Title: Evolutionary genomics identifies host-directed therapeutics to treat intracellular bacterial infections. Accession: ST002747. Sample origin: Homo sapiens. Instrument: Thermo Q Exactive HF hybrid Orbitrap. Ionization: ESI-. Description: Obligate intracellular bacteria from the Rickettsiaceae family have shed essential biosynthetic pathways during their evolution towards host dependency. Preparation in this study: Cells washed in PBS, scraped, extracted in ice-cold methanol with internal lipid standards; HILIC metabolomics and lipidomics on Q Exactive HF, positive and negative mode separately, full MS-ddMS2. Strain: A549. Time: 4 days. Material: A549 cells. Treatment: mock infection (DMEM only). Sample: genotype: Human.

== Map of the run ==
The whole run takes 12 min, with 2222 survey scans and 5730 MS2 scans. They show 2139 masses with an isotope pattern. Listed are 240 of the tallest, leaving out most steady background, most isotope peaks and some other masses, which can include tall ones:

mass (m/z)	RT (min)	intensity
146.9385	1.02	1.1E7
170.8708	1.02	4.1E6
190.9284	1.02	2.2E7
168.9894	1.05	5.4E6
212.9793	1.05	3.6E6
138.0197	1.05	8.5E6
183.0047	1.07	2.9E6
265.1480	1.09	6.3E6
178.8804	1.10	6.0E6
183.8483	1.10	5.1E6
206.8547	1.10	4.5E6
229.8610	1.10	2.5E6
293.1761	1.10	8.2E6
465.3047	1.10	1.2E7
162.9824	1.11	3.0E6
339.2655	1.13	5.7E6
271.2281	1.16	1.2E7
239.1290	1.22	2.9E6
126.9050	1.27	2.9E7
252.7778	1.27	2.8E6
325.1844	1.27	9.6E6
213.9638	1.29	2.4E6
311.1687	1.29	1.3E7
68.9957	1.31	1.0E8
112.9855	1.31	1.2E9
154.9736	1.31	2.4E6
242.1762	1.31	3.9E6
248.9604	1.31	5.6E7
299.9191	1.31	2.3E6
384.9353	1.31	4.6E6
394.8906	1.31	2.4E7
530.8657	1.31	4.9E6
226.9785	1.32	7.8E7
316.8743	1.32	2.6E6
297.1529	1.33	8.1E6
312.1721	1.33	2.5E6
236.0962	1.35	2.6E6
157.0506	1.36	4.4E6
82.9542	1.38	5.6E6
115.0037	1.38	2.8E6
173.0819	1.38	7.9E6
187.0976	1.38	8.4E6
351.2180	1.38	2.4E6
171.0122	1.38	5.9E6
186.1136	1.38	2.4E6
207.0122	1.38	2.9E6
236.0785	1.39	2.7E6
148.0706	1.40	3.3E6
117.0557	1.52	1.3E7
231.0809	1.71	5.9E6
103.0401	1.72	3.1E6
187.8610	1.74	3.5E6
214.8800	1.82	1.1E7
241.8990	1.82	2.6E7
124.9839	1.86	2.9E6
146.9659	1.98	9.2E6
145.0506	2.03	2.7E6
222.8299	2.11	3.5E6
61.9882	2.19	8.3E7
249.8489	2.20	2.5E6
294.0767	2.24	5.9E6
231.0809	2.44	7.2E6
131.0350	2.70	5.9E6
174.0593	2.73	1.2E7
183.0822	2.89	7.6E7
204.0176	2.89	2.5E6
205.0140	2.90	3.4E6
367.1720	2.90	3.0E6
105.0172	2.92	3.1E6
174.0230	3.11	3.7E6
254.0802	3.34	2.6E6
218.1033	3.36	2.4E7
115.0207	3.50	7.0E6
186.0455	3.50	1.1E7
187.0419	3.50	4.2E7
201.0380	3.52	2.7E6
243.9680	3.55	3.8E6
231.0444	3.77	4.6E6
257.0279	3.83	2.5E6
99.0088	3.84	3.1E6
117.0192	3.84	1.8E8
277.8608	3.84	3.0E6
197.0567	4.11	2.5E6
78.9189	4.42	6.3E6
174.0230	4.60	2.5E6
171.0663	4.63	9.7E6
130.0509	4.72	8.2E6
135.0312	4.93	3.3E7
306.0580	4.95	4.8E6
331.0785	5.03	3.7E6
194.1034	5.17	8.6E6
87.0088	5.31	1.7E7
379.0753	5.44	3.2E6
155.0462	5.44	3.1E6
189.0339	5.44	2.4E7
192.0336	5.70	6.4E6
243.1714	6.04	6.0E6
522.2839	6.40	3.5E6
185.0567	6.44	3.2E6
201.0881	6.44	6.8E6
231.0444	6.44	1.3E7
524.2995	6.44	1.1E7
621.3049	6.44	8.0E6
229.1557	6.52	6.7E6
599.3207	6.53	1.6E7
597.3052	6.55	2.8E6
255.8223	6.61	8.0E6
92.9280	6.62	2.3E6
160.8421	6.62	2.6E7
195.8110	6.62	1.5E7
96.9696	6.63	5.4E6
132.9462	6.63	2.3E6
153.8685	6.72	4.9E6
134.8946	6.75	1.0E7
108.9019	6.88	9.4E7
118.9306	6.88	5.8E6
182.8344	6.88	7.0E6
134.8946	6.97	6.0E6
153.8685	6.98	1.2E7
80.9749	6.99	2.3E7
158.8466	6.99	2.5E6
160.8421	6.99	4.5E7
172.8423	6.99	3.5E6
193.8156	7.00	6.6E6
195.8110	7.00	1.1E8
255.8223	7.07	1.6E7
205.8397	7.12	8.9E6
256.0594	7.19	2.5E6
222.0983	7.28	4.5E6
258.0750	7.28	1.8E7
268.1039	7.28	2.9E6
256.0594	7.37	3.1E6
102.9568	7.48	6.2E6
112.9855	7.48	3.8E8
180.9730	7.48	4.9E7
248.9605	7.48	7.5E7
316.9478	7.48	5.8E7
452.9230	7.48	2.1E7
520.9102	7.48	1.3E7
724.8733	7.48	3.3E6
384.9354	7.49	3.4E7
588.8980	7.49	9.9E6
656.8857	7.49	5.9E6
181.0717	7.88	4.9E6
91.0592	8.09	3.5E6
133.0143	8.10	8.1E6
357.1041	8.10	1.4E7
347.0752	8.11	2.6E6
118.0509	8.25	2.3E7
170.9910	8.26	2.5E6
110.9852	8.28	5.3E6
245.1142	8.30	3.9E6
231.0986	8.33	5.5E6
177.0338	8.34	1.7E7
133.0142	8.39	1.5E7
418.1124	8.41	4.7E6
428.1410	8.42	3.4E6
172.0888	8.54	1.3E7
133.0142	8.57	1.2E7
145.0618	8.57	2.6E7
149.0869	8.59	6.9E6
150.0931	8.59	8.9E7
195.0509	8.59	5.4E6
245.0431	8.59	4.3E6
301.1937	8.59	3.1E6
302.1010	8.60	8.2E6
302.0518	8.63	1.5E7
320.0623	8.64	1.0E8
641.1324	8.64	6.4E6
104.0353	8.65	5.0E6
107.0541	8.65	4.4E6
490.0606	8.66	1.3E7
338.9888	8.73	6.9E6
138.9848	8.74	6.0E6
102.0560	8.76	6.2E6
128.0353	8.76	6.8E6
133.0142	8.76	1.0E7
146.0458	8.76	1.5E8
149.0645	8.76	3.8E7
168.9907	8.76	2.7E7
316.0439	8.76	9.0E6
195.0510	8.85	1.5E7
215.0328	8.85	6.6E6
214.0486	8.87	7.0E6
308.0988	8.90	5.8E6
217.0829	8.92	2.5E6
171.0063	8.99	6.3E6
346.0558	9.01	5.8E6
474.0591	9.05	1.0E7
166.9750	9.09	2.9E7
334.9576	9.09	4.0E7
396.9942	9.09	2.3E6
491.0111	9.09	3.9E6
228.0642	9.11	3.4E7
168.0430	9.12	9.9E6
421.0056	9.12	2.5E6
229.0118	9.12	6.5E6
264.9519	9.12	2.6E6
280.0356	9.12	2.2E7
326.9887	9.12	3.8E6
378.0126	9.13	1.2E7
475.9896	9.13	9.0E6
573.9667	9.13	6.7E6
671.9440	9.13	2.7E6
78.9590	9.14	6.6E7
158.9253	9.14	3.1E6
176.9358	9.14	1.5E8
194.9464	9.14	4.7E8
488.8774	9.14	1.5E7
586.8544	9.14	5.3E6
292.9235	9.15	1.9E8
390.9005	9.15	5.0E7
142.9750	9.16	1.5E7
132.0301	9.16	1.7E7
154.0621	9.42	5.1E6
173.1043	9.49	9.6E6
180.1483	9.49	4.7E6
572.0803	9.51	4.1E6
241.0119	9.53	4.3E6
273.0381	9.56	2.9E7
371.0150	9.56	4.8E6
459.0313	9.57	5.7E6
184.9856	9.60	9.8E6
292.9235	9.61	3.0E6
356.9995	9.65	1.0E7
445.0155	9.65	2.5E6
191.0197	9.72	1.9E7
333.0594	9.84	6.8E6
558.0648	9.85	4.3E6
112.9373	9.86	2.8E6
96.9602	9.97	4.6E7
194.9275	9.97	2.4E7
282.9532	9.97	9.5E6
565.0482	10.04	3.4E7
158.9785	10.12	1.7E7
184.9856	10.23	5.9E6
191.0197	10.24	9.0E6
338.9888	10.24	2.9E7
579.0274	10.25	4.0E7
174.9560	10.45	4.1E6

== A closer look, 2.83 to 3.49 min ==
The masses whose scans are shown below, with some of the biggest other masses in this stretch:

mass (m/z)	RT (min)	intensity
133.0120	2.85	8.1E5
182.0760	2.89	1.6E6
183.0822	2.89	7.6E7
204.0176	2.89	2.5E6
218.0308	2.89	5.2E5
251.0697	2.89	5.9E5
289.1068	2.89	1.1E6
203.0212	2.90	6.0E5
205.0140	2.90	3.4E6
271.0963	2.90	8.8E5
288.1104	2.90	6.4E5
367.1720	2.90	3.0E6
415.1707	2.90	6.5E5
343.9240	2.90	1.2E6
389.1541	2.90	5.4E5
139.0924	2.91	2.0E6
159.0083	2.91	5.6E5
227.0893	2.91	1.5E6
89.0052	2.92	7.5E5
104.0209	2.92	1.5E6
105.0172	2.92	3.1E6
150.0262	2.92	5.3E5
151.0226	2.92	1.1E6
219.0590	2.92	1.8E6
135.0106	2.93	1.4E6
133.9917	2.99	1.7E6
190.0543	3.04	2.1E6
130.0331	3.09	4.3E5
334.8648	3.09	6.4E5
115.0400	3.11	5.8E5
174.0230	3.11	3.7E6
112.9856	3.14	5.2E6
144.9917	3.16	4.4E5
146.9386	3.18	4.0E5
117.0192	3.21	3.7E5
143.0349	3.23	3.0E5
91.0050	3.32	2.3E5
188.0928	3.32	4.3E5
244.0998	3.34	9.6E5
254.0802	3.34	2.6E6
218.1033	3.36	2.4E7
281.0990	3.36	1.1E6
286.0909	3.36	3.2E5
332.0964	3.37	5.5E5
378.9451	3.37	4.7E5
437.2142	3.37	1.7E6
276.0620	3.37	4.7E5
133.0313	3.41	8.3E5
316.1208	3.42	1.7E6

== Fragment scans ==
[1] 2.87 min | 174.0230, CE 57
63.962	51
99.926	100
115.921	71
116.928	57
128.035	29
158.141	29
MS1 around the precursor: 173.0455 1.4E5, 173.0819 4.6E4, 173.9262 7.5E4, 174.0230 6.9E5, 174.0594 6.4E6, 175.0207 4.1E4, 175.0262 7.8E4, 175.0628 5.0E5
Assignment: Reads as inorganic or metal-containing ion. Estimated probability 0.80. The spectrum may be mixed.

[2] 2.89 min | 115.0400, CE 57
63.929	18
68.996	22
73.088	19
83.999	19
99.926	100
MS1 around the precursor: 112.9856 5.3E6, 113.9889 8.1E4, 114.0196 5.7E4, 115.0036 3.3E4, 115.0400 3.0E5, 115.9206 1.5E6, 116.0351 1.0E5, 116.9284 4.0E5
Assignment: Tentative composition C5H7O3-. Some main peaks are unassigned, so the spectrum may be mixed.

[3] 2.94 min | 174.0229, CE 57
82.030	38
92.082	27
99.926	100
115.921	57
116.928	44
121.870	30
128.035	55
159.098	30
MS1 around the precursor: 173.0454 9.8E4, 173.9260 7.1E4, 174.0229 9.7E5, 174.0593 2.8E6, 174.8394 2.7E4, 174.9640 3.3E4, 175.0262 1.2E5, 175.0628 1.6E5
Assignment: Tentative composition C6H8NO3S-. A better scan would help confirm this. Some main peaks are unassigned, so the spectrum may be mixed. The spectrum may be mixed.

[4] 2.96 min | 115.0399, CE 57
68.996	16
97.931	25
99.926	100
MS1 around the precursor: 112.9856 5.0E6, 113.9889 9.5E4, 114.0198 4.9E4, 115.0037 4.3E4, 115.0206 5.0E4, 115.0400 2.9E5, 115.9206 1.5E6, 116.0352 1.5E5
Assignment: Tentative composition C5H7O3-. A better scan would help confirm this. Some main peaks are unassigned, so the spectrum may be mixed.

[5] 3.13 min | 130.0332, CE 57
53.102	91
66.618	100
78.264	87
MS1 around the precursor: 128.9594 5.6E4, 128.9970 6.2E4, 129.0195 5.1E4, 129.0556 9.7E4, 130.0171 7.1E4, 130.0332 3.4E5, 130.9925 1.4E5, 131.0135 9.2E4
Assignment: Tentative composition C5H8NOS-. Another ion of the same compound would help confirm this. Some main peaks are unassigned, so the spectrum may be mixed.

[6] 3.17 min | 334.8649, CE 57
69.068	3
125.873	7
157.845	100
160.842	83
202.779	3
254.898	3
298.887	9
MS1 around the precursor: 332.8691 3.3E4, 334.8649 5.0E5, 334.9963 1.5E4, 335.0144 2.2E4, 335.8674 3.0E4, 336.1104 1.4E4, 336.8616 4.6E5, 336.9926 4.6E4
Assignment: Reads as inorganic or metal-containing ion. Estimated probability 0.80.

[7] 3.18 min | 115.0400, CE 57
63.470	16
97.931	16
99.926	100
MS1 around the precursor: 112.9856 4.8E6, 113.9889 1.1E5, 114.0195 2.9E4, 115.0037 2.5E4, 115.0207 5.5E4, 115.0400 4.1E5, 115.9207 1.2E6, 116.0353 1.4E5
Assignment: Tentative composition C5H7O3-. Some main peaks are unassigned, so the spectrum may be mixed.

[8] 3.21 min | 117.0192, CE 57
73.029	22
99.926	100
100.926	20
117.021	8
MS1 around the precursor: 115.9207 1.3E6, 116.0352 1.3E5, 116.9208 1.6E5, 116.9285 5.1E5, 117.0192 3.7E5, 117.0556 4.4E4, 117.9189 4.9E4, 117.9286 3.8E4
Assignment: C4H5O4-; most likely C4H6O4 as [M-H]-. No structure assigned. The spectrum may be mixed.

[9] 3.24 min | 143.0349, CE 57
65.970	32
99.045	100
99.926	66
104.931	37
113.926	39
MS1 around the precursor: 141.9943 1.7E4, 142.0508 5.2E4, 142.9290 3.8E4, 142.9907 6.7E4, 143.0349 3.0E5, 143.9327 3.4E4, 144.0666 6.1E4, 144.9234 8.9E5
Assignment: C6H7O4-; most likely C6H8O4 as [M-H]-. No structure assigned. Some main peaks are unassigned, so the spectrum may be mixed.

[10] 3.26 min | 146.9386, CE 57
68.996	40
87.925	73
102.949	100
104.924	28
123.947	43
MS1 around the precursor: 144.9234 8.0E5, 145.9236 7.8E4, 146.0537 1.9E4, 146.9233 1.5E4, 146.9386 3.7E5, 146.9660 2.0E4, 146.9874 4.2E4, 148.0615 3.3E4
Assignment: Probably not a sample metabolite as such: iron adduct ion, FeC2H3O4-. Estimated probability 0.96.

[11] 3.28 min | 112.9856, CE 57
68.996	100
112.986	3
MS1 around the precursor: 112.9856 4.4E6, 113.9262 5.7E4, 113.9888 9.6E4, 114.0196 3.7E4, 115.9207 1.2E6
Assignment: Tentative composition C2H2NaO4-. Another ion of the same compound would help confirm this. Estimated probability 0.70.
Peaks:
  68.996 CH2NaO2- (loss of CO2)
  112.986 precursor

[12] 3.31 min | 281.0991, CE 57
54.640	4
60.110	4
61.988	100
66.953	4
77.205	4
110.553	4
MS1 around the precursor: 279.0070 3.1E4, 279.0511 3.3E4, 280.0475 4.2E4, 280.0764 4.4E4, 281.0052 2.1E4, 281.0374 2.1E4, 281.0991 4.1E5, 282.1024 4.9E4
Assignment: Tentative composition C9H17N2O8-. A better scan would help confirm this. Estimated probability 0.88.

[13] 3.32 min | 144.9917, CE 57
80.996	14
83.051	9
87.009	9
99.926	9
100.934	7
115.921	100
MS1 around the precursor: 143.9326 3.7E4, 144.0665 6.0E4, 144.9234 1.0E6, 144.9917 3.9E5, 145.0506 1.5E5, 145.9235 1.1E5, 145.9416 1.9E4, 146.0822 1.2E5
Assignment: Tentative composition C3HF4O2-. A better scan would help confirm this. Some main peaks are unassigned, so the spectrum may be mixed. The spectrum may be mixed.

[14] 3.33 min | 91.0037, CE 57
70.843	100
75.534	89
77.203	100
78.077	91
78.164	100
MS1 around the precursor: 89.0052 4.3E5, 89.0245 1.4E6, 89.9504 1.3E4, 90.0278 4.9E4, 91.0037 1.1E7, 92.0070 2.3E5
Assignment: Tentative composition C2H3O4-. A better scan would help confirm this. Some main peaks are unassigned, so the spectrum may be mixed.

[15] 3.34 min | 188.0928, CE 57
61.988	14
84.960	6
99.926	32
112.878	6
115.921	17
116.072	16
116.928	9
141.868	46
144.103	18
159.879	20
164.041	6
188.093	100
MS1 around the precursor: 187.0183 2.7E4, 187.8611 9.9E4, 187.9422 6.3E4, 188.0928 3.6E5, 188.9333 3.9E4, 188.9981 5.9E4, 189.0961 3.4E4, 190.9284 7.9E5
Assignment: Ion formula C8H14NO4-; adduct and structure open.

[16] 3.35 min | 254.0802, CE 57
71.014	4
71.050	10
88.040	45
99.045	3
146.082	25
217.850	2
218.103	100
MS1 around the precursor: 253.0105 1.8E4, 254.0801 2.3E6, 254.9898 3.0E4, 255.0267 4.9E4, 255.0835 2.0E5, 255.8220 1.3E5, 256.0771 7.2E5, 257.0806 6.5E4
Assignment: Best structure, with high confidence: pantothenic acid, CC(C)(CO)C(O)C(=O)NCCC(=O)O (C9H17NO5, [M+Cl]-). Estimated probability 0.97.
Structure candidates for C9H17NO5 [M+Cl]-, most likely first:
  97% pantothenic acid, CC(C)(CO)C(O)C(=O)NCCC(=O)O
  3% not listed
Peaks:
  71.050 C4H7O- (piece *C(C)(C)CO)
  88.040 C3H6NO2-
  146.082 C6H12NO3- (piece *NC(=O)C(O)C(C)(C)CO)
  218.103 C9H16NO5- (loss of HCl)

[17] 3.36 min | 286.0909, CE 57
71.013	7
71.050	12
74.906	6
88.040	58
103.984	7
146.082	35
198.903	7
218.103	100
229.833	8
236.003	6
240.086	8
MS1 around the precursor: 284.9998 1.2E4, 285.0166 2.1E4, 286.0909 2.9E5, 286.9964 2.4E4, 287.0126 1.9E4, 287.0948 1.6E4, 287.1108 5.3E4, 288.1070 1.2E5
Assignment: Comes out with scan 16, and the two masses fit one molecule, C9H17NO5, as [M+Cl]- there and [M-H+HCOONa]- here. That would make the ion C10H17NNaO7-.
Peaks:
  71.013 C3H3O2-
  71.050 C4H7O-
  88.040 C3H6NO2-
  146.082 C6H12NO3-
  218.103 C9H16NO5- (loss of CHNaO2)
  240.086 C9H15NNaO5- (loss of CH2O2)

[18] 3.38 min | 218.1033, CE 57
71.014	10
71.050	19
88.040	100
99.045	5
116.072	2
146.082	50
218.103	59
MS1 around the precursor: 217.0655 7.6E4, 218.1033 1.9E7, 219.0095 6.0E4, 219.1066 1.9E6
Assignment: Comes out with scan 16, and together they fit one molecule, C9H17NO5, as [M+Cl]- there and [M-H]- here. [M-H]-, C9H17NO5, CC(C)(CO)C(O)C(=O)NCCC(=O)O, pantothenic acid [level 2].
Peaks:
  71.014 C3H3O2-
  71.050 C4H7O- (piece *C(C)(C)CO)
  88.040 C3H6NO2-
  99.045 C5H7O2-
  116.072 C5H10NO2-
  146.082 C6H12NO3- (piece *NC(=O)C(O)C(C)(C)CO)
  218.103 precursor

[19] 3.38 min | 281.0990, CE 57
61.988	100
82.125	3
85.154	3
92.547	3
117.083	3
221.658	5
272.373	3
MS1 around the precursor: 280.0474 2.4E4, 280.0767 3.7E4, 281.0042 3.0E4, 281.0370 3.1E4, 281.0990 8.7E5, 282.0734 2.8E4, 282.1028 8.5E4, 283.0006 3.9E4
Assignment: Appears at about the same time as scan 16, and together they fit one molecule, C9H17NO5, as [M+Cl]- there and [M+NO3]- here. The ion is then C9H17N2O8-.

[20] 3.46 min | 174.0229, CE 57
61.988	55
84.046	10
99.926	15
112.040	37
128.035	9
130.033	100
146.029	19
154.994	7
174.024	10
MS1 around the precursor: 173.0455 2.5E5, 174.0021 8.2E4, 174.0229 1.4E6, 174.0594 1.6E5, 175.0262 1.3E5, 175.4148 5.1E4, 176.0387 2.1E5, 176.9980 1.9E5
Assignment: Tentative composition C6H8NO3S-. A better scan would help confirm this. Estimated probability 0.90.
Peaks:
  84.046 C4H6NO- (loss of C2H2O2S)
  112.040 C5H6NO2- (loss of CH2OS)
  128.035 C5H6NO3- (loss of CH2S)
  130.033 C5H8NOS- (loss of CO2)
  146.029 C5H8NO2S- (loss of CO)
  174.024 precursor

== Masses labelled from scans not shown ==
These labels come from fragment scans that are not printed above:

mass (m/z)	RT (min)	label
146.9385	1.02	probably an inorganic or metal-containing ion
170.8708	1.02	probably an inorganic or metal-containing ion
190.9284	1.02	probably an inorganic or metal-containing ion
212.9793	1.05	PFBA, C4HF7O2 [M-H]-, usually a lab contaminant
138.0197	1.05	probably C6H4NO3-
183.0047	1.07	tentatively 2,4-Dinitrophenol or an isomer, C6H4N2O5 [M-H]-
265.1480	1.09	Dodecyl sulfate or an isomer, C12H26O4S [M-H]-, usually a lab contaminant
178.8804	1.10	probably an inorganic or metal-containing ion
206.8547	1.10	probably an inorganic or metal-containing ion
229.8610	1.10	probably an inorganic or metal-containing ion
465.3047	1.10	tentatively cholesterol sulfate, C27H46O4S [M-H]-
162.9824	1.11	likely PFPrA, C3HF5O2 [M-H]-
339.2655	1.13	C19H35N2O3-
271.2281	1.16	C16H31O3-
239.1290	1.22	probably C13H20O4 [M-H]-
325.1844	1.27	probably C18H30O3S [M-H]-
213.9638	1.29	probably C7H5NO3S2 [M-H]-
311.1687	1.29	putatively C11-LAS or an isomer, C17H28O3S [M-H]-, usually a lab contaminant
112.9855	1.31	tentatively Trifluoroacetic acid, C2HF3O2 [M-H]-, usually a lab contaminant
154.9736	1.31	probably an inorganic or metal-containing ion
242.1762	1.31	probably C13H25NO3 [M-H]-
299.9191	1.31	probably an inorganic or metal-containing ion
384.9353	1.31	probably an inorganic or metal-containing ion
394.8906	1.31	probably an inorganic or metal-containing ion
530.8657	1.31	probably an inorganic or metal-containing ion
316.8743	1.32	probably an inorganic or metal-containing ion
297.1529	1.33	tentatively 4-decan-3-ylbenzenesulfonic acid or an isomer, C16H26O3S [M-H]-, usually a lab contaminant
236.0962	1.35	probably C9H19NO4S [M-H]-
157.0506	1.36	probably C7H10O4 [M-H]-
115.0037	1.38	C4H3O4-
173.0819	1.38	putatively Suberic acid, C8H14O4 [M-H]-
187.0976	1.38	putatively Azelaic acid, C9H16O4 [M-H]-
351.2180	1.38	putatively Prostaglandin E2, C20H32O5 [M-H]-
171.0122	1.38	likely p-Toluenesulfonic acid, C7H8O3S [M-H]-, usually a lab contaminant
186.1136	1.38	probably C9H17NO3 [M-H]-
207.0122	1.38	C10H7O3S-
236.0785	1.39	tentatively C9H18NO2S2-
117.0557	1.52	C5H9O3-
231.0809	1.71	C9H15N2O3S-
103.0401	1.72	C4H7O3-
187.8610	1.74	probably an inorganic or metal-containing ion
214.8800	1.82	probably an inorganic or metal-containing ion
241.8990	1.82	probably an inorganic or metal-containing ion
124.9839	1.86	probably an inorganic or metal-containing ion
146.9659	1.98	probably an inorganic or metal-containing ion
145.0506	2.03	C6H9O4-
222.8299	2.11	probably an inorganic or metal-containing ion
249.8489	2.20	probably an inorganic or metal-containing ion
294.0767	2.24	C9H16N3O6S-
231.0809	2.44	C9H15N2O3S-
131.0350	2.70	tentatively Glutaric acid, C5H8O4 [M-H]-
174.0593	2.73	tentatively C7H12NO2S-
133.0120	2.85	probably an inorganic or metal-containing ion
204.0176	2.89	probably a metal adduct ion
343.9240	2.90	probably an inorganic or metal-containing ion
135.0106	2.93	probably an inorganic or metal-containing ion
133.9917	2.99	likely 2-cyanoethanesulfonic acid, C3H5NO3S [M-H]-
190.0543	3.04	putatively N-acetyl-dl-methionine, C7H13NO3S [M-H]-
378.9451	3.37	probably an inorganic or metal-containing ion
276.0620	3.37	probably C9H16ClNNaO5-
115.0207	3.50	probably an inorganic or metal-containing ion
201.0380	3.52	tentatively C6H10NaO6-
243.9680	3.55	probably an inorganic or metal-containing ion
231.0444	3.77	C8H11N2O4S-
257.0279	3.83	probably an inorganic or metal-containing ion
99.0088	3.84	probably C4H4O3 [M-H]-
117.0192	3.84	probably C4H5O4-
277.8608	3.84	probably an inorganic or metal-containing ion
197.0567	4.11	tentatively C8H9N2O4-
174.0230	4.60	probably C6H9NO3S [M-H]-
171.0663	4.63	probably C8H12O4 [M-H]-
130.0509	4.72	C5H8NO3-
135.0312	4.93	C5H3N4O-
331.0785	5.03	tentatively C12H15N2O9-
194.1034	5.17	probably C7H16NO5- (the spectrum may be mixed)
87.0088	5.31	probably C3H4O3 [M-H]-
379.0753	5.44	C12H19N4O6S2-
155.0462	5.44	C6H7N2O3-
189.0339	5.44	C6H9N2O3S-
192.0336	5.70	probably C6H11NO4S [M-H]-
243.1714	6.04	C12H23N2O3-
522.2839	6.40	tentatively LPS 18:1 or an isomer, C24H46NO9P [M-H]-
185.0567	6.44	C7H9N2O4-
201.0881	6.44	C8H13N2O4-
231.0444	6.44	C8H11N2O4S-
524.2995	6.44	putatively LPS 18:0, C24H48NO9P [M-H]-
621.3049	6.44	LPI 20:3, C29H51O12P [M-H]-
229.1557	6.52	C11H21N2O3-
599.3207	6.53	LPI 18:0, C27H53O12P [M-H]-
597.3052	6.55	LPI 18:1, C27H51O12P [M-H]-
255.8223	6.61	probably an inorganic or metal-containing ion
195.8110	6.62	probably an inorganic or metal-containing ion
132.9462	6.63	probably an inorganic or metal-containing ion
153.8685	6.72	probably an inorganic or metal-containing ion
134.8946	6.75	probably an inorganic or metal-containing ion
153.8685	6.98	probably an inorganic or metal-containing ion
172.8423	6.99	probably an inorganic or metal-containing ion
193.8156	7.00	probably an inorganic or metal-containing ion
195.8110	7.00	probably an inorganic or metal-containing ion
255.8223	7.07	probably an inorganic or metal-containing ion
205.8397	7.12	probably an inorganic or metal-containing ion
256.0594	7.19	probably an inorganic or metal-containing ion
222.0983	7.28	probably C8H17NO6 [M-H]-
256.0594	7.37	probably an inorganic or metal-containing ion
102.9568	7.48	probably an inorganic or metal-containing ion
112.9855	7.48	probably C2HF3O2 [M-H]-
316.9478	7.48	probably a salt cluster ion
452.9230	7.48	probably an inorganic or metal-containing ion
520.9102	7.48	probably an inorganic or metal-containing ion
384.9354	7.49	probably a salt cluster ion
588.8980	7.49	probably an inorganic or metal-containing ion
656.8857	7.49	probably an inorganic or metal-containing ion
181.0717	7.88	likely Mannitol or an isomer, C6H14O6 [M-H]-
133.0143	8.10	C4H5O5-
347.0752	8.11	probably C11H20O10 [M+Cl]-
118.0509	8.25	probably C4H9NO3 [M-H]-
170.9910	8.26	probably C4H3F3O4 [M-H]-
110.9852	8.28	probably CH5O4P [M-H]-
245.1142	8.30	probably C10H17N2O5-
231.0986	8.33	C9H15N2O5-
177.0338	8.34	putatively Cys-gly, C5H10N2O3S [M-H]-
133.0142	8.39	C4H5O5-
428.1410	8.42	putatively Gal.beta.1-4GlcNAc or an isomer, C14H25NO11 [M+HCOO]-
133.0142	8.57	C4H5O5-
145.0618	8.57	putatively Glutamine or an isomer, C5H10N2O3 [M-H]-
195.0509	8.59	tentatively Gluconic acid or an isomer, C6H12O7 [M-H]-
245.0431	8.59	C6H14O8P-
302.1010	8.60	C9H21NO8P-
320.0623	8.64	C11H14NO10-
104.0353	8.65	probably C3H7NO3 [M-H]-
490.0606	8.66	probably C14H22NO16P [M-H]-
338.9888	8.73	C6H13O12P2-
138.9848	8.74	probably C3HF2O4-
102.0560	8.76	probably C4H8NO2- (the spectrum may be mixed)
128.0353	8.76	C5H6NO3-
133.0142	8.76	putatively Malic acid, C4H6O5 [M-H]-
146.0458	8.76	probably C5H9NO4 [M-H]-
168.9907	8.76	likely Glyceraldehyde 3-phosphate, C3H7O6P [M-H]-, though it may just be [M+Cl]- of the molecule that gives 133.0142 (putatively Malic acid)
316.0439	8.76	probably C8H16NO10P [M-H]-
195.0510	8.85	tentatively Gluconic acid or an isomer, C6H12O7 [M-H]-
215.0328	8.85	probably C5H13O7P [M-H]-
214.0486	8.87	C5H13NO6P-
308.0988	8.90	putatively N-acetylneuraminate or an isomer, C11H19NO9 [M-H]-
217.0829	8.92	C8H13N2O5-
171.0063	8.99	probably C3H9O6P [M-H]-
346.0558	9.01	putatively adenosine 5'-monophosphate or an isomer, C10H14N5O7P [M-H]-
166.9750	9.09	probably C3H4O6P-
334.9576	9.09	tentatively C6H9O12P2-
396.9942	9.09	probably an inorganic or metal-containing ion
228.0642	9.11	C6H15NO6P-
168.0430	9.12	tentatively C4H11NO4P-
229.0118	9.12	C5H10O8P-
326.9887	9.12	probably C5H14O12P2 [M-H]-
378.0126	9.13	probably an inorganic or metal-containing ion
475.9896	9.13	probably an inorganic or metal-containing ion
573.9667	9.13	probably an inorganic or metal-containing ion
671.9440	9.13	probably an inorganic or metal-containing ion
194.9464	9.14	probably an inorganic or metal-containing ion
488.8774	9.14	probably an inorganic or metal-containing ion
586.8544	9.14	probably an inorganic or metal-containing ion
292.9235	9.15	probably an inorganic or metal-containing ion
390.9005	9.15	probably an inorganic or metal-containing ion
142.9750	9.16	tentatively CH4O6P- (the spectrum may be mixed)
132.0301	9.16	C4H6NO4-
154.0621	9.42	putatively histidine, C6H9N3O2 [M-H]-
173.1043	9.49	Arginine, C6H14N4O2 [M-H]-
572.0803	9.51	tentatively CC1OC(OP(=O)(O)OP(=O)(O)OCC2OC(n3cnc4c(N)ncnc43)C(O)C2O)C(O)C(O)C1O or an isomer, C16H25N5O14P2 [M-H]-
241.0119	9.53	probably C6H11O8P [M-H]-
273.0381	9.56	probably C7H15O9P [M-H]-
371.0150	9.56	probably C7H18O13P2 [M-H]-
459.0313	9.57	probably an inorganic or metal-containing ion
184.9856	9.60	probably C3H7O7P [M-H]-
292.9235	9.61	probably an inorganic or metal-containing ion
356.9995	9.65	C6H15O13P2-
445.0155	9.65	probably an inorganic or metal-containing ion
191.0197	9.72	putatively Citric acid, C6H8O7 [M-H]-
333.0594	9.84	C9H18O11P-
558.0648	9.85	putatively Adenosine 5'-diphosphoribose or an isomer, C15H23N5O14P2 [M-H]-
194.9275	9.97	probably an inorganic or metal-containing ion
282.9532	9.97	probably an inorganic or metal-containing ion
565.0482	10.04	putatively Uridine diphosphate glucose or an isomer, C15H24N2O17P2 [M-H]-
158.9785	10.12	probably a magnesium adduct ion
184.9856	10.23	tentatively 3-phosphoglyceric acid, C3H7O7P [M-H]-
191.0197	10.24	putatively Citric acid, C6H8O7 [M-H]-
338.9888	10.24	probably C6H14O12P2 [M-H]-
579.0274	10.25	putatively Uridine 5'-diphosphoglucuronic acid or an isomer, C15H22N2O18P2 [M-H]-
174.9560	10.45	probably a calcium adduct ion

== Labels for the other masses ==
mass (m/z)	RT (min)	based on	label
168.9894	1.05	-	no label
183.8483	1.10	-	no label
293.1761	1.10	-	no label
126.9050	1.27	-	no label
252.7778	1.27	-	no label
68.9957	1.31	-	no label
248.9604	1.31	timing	probably [2M+Na-2H]- of the molecule that gives 112.9855 (tentatively Trifluoroacetic acid), usually a lab contaminant
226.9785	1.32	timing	probably [2M-H]- of the molecule that gives 112.9855 (tentatively Trifluoroacetic acid), usually a lab contaminant
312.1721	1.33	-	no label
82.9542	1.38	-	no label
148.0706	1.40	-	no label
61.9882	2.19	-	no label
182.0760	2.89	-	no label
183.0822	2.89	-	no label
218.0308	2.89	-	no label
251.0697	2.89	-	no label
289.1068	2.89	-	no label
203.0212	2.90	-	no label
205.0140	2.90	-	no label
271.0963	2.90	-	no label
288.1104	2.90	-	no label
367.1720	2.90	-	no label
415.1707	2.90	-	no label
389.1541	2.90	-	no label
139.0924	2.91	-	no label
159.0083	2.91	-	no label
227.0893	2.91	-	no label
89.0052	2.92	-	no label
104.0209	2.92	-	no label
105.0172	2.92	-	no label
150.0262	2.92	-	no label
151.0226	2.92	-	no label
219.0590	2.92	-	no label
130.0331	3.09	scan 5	tentatively C5H8NOS- (the spectrum may be mixed)
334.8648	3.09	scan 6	probably an inorganic or metal-containing ion
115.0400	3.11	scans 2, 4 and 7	tentatively C5H7O3- (the spectrum may be mixed)
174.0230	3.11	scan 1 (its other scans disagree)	probably an inorganic or metal-containing ion
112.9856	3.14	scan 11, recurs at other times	tentatively C2H2NaO4- (perhaps background, or a peak's tail)
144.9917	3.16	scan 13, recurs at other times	tentatively C3HF4O2- (the spectrum may be mixed) (perhaps background, or a peak's tail)
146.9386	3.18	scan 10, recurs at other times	probably an iron adduct ion (perhaps background, or a peak's tail)
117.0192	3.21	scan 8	probably C4H6O4 [M-H]- (the spectrum may be mixed)
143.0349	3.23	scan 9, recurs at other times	probably C6H8O4 [M-H]- (the spectrum may be mixed) (perhaps background, or a peak's tail)
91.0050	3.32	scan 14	tentatively C2H3O4- (the spectrum may be mixed)
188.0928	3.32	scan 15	probably C8H14NO4-
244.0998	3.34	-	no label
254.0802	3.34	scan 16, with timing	probably [M+Cl]- of the molecule that gives 218.1033 (putatively pantothenic acid)
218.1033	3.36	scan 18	putatively pantothenic acid, C9H17NO5 [M-H]-
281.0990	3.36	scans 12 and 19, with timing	probably [M+NO3]- of the molecule that gives 218.1033 (putatively pantothenic acid)
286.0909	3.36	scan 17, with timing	probably [M-H+HCOONa]- of the molecule that gives 218.1033 (putatively pantothenic acid)
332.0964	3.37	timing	probably [M+CF3COO]- of the molecule that gives 218.1033 (putatively pantothenic acid)
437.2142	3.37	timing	probably [2M-H]- of the molecule that gives 218.1033 (putatively pantothenic acid)
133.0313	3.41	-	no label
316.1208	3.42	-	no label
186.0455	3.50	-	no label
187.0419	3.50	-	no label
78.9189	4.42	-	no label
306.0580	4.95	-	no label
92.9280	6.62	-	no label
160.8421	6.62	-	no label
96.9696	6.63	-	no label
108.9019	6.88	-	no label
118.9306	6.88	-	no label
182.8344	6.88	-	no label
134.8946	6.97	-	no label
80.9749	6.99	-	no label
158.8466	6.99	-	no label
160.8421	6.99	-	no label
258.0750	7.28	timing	probably [M+Cl]- of the molecule that gives 222.0983 (C8H17NO6)
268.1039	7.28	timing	probably [M+HCOO]- of the molecule that gives 222.0983 (C8H17NO6)
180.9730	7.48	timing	probably [M-H+HCOONa]- of the molecule that gives 112.9855 (C2HF3O2)
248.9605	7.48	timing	probably [2M+Na-2H]- of the molecule that gives 112.9855 (C2HF3O2)
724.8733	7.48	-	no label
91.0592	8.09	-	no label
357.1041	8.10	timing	probably [M+HCOO]- of the molecule that gives 347.0752 (C11H20O10)
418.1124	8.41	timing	probably [M+Cl]- of the molecule that gives 428.1410 (putatively Gal.beta.1-4GlcNAc or an isomer)
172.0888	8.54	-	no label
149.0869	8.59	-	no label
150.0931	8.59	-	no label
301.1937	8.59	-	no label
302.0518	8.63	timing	probably [M-H-H2O]- of the molecule that gives 320.0623 (C11H15NO10)
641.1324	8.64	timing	probably [2M-H]- of the molecule that gives 320.0623 (C11H15NO10)
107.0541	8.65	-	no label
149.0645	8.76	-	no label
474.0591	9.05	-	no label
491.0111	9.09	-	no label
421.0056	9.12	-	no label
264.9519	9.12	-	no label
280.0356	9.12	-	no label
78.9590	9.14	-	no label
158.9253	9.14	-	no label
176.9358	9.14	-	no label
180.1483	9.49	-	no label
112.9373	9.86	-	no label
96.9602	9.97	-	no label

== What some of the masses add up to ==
- At 1.31 min, 3 masses probably come from one molecule, tentatively Trifluoroacetic acid (C2HF3O2), usually a lab contaminant: 112.9855 [M-H]-, 226.9785 [2M-H]- and 248.9604 [2M+Na-2H]-.
- At 3.36 min, 6 masses probably come from one molecule, putatively pantothenic acid (C9H17NO5): 218.1033 [M-H]-, 254.0802 [M+Cl]-, 281.0990 [M+NO3]-, 286.0909 [M-H+HCOONa]-, 332.0964 [M+CF3COO]- and 437.2142 [2M-H]-.
- At 7.28 min, 3 masses probably come from one molecule, C8H17NO6: 222.0983 [M-H]-, 268.1039 [M+HCOO]- and 258.0750 [M+Cl]-.
- At 7.48 min, 3 masses probably come from one molecule, C2HF3O2: 112.9855 [M-H]-, 180.9730 [M-H+HCOONa]- and 248.9605 [2M+Na-2H]-.
- At 8.11 min, 2 masses probably come from one molecule, C11H20O10: 347.0752 [M+Cl]- and 357.1041 [M+HCOO]-.
- At 8.42 min, 2 masses probably come from one molecule, putatively Gal.beta.1-4GlcNAc or an isomer (C14H25NO11): 428.1410 [M+HCOO]- and 418.1124 [M+Cl]-.
- At 8.64 min, 3 masses probably come from one molecule, C11H15NO10: 320.0623 [M-H]-, 302.0518 [M-H-H2O]- and 641.1324 [2M-H]-.